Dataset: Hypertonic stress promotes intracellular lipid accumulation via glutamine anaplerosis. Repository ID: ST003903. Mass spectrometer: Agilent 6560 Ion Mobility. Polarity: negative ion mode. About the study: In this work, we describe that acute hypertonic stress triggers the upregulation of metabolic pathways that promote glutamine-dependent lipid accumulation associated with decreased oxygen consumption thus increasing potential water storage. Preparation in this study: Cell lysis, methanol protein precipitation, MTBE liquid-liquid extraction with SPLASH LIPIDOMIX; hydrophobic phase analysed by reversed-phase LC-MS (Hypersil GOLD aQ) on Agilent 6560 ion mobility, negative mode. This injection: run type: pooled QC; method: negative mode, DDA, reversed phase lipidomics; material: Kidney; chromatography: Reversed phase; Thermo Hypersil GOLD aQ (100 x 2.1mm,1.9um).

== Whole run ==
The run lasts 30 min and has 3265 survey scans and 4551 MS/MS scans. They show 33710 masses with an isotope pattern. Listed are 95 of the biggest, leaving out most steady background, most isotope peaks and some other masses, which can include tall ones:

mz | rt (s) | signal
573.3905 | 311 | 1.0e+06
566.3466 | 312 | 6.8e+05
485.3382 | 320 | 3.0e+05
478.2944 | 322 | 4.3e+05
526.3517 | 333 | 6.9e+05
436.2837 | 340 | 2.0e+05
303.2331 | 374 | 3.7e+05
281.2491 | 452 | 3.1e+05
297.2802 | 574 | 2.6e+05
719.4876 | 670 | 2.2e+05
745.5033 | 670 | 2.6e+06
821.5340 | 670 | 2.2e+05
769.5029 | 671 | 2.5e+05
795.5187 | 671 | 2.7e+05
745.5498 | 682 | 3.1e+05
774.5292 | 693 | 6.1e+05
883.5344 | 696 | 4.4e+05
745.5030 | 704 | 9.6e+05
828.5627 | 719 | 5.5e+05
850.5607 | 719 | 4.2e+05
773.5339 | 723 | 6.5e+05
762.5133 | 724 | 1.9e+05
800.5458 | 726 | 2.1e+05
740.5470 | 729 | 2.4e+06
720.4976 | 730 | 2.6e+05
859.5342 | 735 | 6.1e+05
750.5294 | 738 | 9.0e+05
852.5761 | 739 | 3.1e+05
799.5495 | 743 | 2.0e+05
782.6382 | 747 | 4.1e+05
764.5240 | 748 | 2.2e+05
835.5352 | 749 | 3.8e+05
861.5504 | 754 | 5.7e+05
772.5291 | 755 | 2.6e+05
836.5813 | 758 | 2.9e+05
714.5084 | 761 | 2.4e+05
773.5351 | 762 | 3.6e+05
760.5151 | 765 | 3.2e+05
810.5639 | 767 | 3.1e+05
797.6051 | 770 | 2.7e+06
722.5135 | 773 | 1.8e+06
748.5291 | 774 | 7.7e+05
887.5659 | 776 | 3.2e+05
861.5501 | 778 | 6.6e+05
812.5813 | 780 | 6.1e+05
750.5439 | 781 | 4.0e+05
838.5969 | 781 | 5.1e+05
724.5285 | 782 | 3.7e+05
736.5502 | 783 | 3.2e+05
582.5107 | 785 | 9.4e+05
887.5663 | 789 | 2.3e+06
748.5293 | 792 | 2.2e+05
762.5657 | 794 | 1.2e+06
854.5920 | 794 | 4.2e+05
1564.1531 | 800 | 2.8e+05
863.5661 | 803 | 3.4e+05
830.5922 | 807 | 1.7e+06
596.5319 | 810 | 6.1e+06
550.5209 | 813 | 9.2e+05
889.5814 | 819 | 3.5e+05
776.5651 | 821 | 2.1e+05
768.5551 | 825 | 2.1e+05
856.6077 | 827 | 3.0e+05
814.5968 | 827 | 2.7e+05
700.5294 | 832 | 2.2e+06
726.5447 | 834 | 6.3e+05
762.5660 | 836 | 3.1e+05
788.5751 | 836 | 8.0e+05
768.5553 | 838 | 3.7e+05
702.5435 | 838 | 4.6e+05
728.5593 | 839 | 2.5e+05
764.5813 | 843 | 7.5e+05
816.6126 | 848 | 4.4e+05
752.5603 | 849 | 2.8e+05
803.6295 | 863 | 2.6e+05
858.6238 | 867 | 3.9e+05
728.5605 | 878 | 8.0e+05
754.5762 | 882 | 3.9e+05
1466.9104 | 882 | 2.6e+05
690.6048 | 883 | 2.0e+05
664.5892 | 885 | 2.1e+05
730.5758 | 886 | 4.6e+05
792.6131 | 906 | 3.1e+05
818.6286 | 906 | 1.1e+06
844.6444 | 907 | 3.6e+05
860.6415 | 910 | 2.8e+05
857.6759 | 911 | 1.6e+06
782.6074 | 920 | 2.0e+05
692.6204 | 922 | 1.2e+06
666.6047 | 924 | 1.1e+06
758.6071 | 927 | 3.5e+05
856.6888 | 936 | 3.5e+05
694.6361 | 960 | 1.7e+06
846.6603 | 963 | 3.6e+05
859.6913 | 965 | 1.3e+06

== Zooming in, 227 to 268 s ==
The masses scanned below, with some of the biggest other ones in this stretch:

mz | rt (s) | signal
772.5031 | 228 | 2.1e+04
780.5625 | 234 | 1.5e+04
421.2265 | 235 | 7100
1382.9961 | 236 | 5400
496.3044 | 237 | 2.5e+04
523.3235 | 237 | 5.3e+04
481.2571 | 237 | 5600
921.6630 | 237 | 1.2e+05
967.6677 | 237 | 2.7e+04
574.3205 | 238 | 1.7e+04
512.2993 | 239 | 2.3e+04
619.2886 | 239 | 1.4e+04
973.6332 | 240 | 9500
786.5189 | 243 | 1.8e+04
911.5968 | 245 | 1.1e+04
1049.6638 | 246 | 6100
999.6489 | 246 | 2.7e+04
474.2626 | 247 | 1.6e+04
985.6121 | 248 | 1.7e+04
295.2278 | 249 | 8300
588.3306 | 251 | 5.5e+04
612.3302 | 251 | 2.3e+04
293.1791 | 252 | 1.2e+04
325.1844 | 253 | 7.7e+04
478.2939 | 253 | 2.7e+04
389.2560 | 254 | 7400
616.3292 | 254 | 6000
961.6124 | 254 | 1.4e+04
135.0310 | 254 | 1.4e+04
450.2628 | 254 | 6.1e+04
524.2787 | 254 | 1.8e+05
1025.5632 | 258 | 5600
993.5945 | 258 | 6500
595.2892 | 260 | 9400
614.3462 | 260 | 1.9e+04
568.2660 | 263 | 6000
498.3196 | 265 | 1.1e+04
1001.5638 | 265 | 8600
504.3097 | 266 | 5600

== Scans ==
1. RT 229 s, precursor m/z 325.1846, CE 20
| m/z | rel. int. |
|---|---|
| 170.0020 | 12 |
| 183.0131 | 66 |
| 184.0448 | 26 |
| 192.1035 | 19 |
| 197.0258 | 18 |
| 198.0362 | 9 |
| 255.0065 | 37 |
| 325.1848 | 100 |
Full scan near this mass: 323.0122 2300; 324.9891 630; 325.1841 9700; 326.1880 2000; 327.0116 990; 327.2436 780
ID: Ion formula probably C18H29O3S-. The call may need more than this one scan.

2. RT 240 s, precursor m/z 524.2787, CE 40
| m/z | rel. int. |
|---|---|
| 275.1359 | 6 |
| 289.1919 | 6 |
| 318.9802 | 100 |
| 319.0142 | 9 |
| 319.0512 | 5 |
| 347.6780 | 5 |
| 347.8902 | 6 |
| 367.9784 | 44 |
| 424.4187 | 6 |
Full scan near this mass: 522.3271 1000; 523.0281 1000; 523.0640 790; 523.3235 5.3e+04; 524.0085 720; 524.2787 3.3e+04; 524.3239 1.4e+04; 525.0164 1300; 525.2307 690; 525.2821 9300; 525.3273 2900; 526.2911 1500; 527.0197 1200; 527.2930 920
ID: Ion formula probably C30H34N7O2-. Some main peaks are unassigned, so the spectrum may be mixed.

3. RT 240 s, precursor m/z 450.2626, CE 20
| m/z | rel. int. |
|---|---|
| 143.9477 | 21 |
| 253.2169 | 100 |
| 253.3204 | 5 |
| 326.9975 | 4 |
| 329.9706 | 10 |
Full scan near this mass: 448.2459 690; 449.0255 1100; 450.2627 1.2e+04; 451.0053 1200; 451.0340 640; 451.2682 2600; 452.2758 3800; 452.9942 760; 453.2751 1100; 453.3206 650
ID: Likely the lipid LPE 16:1 (C21H42NO7P, [M-H]-).
Annotated peaks:
- 253.2169 = C16H29O2- (C5H12NO5P lost)

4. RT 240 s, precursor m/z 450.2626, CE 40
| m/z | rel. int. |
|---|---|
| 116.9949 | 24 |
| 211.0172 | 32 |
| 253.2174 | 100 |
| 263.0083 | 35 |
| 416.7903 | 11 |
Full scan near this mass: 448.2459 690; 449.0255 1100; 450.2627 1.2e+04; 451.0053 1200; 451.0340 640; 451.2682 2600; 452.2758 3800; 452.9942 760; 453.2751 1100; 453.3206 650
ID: Likely the lipid LPE 16:1 (C21H42NO7P, [M-H]-).

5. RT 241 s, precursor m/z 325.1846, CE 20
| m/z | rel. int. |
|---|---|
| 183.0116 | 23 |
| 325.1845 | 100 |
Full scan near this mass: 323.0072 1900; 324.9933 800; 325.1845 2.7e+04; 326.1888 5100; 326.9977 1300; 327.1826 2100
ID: C18H29O3S-; most likely C18H30O3S as [M-H]-. No structure assigned. Likely class: Benzene and substituted derivatives.
Annotated peaks:
- 183.0116 = C8H7O3S- (C10H22 lost)
- 325.1845 = C18H29O3S- (precursor)

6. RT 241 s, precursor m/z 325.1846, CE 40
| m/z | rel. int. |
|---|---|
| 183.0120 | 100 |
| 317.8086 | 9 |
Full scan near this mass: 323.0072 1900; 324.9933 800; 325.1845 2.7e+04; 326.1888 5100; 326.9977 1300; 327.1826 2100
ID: [M-H]- of C18H30O3S; a weak lead is Dodecylbenzenesulfonic acid, CCCCCCCCCCCCc1ccc(S(=O)(=O)O)cc1 or something close to it. Likely class: Benzene and substituted derivatives.
Annotated peaks:
- 183.0120 = C8H7O3S- (C10H22 lost)

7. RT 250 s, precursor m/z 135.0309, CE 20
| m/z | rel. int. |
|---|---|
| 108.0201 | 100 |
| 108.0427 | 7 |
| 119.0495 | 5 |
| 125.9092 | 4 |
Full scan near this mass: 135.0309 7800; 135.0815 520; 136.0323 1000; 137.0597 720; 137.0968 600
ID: Ion formula probably C5H3N4O-.
Annotated peaks:
- 108.0201 = C4H2N3O- (HCN lost)
Possible structures for C5H4N4O [M-H]- (probability):
- Allopurinol, Oc1ncnc2n[nH]cc12: 36%
- other: 64%

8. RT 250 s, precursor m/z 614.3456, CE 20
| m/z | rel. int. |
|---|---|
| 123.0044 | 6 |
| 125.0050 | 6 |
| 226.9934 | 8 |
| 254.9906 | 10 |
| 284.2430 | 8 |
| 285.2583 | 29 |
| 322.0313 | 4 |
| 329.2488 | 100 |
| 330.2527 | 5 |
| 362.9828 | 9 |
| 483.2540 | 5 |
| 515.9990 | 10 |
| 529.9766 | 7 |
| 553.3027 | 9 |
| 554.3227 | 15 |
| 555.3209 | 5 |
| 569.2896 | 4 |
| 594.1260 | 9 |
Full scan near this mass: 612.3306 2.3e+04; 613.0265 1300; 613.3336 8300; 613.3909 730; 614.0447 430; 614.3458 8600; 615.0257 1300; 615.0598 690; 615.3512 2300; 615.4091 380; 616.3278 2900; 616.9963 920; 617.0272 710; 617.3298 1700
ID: Fragments are those of a lysophosphatidylcholine. Mass fits LPC 22:5, C30H52NO7P, as [M+HCOO]-.
Annotated peaks:
- 254.9906 = C6H8O9P-
- 285.2583 = C21H33-
- 322.0313 = C10H13NO9P-
- 329.2488 = C22H33O2-
- 554.3227 = C29H49NO7P- (C2H4O2 lost)

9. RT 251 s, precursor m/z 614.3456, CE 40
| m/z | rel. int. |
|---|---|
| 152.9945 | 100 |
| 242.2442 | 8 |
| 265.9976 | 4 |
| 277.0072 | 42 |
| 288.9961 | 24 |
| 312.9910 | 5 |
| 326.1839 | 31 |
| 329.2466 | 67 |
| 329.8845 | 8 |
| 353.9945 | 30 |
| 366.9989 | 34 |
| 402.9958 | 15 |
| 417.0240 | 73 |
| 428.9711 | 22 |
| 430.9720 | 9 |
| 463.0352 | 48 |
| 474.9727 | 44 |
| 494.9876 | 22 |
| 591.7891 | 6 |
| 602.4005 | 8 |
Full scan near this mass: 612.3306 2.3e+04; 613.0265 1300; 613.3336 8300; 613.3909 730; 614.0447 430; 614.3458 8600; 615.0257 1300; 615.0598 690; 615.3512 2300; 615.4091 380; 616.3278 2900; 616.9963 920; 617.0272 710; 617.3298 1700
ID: Ion formula probably C31H53NO9P-. A better scan would help confirm this. Some main peaks are unassigned, so the spectrum may be mixed.

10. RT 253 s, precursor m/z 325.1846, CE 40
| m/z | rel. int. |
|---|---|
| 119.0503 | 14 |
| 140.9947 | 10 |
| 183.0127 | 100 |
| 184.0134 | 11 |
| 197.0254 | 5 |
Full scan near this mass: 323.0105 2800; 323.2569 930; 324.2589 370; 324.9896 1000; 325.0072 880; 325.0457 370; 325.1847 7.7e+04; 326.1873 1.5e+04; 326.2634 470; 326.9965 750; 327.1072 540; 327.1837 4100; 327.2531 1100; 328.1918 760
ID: Composition C18H29O3S-; not identified further. A better scan would help confirm this.

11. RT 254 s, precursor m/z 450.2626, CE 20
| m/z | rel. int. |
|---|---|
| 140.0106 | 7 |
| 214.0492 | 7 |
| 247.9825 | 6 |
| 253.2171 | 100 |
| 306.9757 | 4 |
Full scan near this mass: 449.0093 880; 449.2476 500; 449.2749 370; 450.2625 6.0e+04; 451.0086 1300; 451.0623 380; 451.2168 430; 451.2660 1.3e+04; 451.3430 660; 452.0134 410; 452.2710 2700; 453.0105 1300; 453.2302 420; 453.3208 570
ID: LPE 16:1, C21H42NO7P, [M-H]-; lysophosphatidylethanolamine by its class-specific fragments.
Annotated peaks:
- 140.0106 = C2H7NO4P-
- 253.2171 = C16H29O2- (C5H12NO5P lost)

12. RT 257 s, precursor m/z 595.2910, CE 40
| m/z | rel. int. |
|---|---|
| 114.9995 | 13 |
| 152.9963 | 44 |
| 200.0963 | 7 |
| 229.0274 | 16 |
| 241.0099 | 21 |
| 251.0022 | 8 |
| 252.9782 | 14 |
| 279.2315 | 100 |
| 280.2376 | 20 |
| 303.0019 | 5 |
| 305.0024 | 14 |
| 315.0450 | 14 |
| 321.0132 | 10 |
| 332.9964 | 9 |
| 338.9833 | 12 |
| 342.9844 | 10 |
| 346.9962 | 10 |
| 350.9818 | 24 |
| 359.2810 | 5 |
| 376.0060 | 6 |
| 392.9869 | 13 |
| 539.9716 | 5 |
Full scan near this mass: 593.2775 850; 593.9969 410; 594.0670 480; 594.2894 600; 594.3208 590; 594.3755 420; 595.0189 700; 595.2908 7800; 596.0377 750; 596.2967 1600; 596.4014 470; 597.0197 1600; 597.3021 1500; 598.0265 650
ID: Level 3: LPI 18:2 | C27H49O12P | [M-H]-.
Annotated peaks:
- 152.9963 = C3H6O5P-
- 279.2315 = C18H31O2-

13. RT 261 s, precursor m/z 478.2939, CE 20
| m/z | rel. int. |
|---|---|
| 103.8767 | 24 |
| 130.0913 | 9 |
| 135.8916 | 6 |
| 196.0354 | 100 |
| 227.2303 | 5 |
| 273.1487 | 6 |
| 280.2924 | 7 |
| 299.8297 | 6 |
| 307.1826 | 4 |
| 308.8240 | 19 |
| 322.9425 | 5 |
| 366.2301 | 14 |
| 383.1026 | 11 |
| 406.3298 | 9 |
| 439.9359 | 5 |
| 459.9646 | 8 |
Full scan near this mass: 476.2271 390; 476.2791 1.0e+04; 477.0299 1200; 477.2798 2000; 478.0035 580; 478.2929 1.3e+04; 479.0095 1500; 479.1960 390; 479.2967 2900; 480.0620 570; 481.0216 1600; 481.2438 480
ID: Ion formula probably C23H45NO7P-. Some main peaks are unassigned, so the spectrum may be mixed.

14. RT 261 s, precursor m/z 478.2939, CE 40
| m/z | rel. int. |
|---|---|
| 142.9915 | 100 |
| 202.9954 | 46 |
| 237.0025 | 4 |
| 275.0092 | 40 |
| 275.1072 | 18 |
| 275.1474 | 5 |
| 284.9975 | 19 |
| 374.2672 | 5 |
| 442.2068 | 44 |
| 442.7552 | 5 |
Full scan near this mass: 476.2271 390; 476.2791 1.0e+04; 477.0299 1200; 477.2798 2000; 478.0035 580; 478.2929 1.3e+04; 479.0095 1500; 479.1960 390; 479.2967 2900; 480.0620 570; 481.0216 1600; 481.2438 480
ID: Ion formula probably C23H45NO7P-. A better scan would help confirm this. Some main peaks are unassigned, so the spectrum may be mixed.

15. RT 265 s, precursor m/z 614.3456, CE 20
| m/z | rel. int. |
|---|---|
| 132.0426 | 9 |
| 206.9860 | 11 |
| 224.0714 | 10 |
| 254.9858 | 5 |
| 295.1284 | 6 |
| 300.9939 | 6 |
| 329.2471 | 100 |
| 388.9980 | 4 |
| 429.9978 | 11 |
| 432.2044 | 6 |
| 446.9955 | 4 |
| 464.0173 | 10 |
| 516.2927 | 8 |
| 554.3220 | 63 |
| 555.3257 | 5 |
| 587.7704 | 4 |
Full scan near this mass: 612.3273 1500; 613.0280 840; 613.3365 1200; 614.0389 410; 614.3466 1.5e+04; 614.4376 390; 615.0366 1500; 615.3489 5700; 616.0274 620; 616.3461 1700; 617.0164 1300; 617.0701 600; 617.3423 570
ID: lysophosphatidylcholine; LPC 22:5; C30H52NO7P; [M+HCOO]-.
Annotated peaks:
- 224.0714 = C14H10NO2-
- 329.2471 = C22H33O2-
- 554.3220 = C29H49NO7P- (C2H4O2 lost)

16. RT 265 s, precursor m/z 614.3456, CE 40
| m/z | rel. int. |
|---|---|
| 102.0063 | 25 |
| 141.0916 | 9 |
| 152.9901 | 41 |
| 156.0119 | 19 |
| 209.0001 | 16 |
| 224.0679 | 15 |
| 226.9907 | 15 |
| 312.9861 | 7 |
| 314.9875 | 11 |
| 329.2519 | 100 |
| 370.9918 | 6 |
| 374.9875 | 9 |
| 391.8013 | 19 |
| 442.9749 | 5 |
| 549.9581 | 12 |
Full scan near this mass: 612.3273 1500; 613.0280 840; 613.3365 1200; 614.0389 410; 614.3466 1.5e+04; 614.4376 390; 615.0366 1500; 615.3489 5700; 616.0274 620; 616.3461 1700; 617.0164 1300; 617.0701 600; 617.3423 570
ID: Ion formula probably C31H53NO9P-.

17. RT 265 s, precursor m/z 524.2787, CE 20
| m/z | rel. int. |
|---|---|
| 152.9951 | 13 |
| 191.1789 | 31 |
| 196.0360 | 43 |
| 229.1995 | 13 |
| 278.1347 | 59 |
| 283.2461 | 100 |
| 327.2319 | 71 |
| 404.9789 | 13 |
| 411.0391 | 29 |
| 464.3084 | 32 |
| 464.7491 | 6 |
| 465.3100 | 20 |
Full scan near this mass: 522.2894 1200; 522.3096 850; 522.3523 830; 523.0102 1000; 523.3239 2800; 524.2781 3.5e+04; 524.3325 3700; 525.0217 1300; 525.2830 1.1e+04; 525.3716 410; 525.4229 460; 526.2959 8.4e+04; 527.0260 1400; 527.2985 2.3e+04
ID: Lipid: LPE 22:6 (C27H44NO7P, [M-H]-).
Annotated peaks:
- 152.9951 = C3H6O5P-
- 327.2319 = C22H31O2- (C5H12NO5P lost)

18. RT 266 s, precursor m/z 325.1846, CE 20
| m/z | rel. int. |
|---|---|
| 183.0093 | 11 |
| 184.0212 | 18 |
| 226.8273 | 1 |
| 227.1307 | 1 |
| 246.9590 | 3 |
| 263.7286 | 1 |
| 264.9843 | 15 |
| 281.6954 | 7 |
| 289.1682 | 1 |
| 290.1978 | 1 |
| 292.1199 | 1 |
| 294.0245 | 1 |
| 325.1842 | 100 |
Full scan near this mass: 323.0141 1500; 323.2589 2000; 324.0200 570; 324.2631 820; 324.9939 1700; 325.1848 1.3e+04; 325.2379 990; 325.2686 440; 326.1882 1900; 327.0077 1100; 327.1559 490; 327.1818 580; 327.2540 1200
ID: C18H29O3S-; most likely C18H30O3S as [M-H]-. No structure assigned.

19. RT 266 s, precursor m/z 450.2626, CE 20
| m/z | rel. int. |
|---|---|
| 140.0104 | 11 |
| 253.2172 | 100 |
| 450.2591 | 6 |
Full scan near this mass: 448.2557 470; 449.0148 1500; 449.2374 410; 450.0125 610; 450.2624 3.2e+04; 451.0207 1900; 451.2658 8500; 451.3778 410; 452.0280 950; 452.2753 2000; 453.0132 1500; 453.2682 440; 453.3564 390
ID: Tentatively the lipid LPE 16:1 (C21H42NO7P, [M-H]-).
Annotated peaks:
- 140.0104 = C2H7NO4P-
- 253.2172 = C16H29O2- (C5H12NO5P lost)
- 450.2591 = C21H41NO7P- (precursor)

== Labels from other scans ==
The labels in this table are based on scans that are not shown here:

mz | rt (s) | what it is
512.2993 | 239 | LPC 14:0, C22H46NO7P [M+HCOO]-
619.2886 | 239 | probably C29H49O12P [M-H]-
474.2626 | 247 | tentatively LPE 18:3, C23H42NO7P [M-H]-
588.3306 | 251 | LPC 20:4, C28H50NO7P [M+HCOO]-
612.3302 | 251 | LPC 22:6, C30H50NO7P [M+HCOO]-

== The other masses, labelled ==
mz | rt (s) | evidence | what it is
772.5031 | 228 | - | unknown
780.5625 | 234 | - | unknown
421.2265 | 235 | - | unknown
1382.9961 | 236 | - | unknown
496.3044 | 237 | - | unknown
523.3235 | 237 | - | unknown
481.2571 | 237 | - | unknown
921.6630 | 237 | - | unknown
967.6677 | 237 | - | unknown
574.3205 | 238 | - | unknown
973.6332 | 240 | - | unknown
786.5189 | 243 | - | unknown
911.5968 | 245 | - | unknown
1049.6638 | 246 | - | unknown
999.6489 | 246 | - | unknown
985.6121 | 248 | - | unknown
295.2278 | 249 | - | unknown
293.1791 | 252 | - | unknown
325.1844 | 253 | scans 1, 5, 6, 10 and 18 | tentatively Dodecylbenzenesulfonic acid or an isomer, C18H30O3S [M-H]-, usually a lab contaminant
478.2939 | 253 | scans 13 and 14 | tentatively C23H45NO7P- (the spectrum may be mixed)
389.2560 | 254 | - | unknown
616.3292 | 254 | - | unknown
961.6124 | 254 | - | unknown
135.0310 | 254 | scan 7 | tentatively C5H3N4O-
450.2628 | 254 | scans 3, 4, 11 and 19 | likely LPE 16:1, C21H42NO7P [M-H]-
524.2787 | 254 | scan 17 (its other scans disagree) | LPE 22:6, C27H44NO7P [M-H]-
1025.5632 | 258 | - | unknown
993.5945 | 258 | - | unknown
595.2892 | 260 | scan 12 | LPI 18:2, C27H49O12P [M-H]-
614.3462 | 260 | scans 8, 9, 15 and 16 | LPC 22:5, C30H52NO7P [M+HCOO]-
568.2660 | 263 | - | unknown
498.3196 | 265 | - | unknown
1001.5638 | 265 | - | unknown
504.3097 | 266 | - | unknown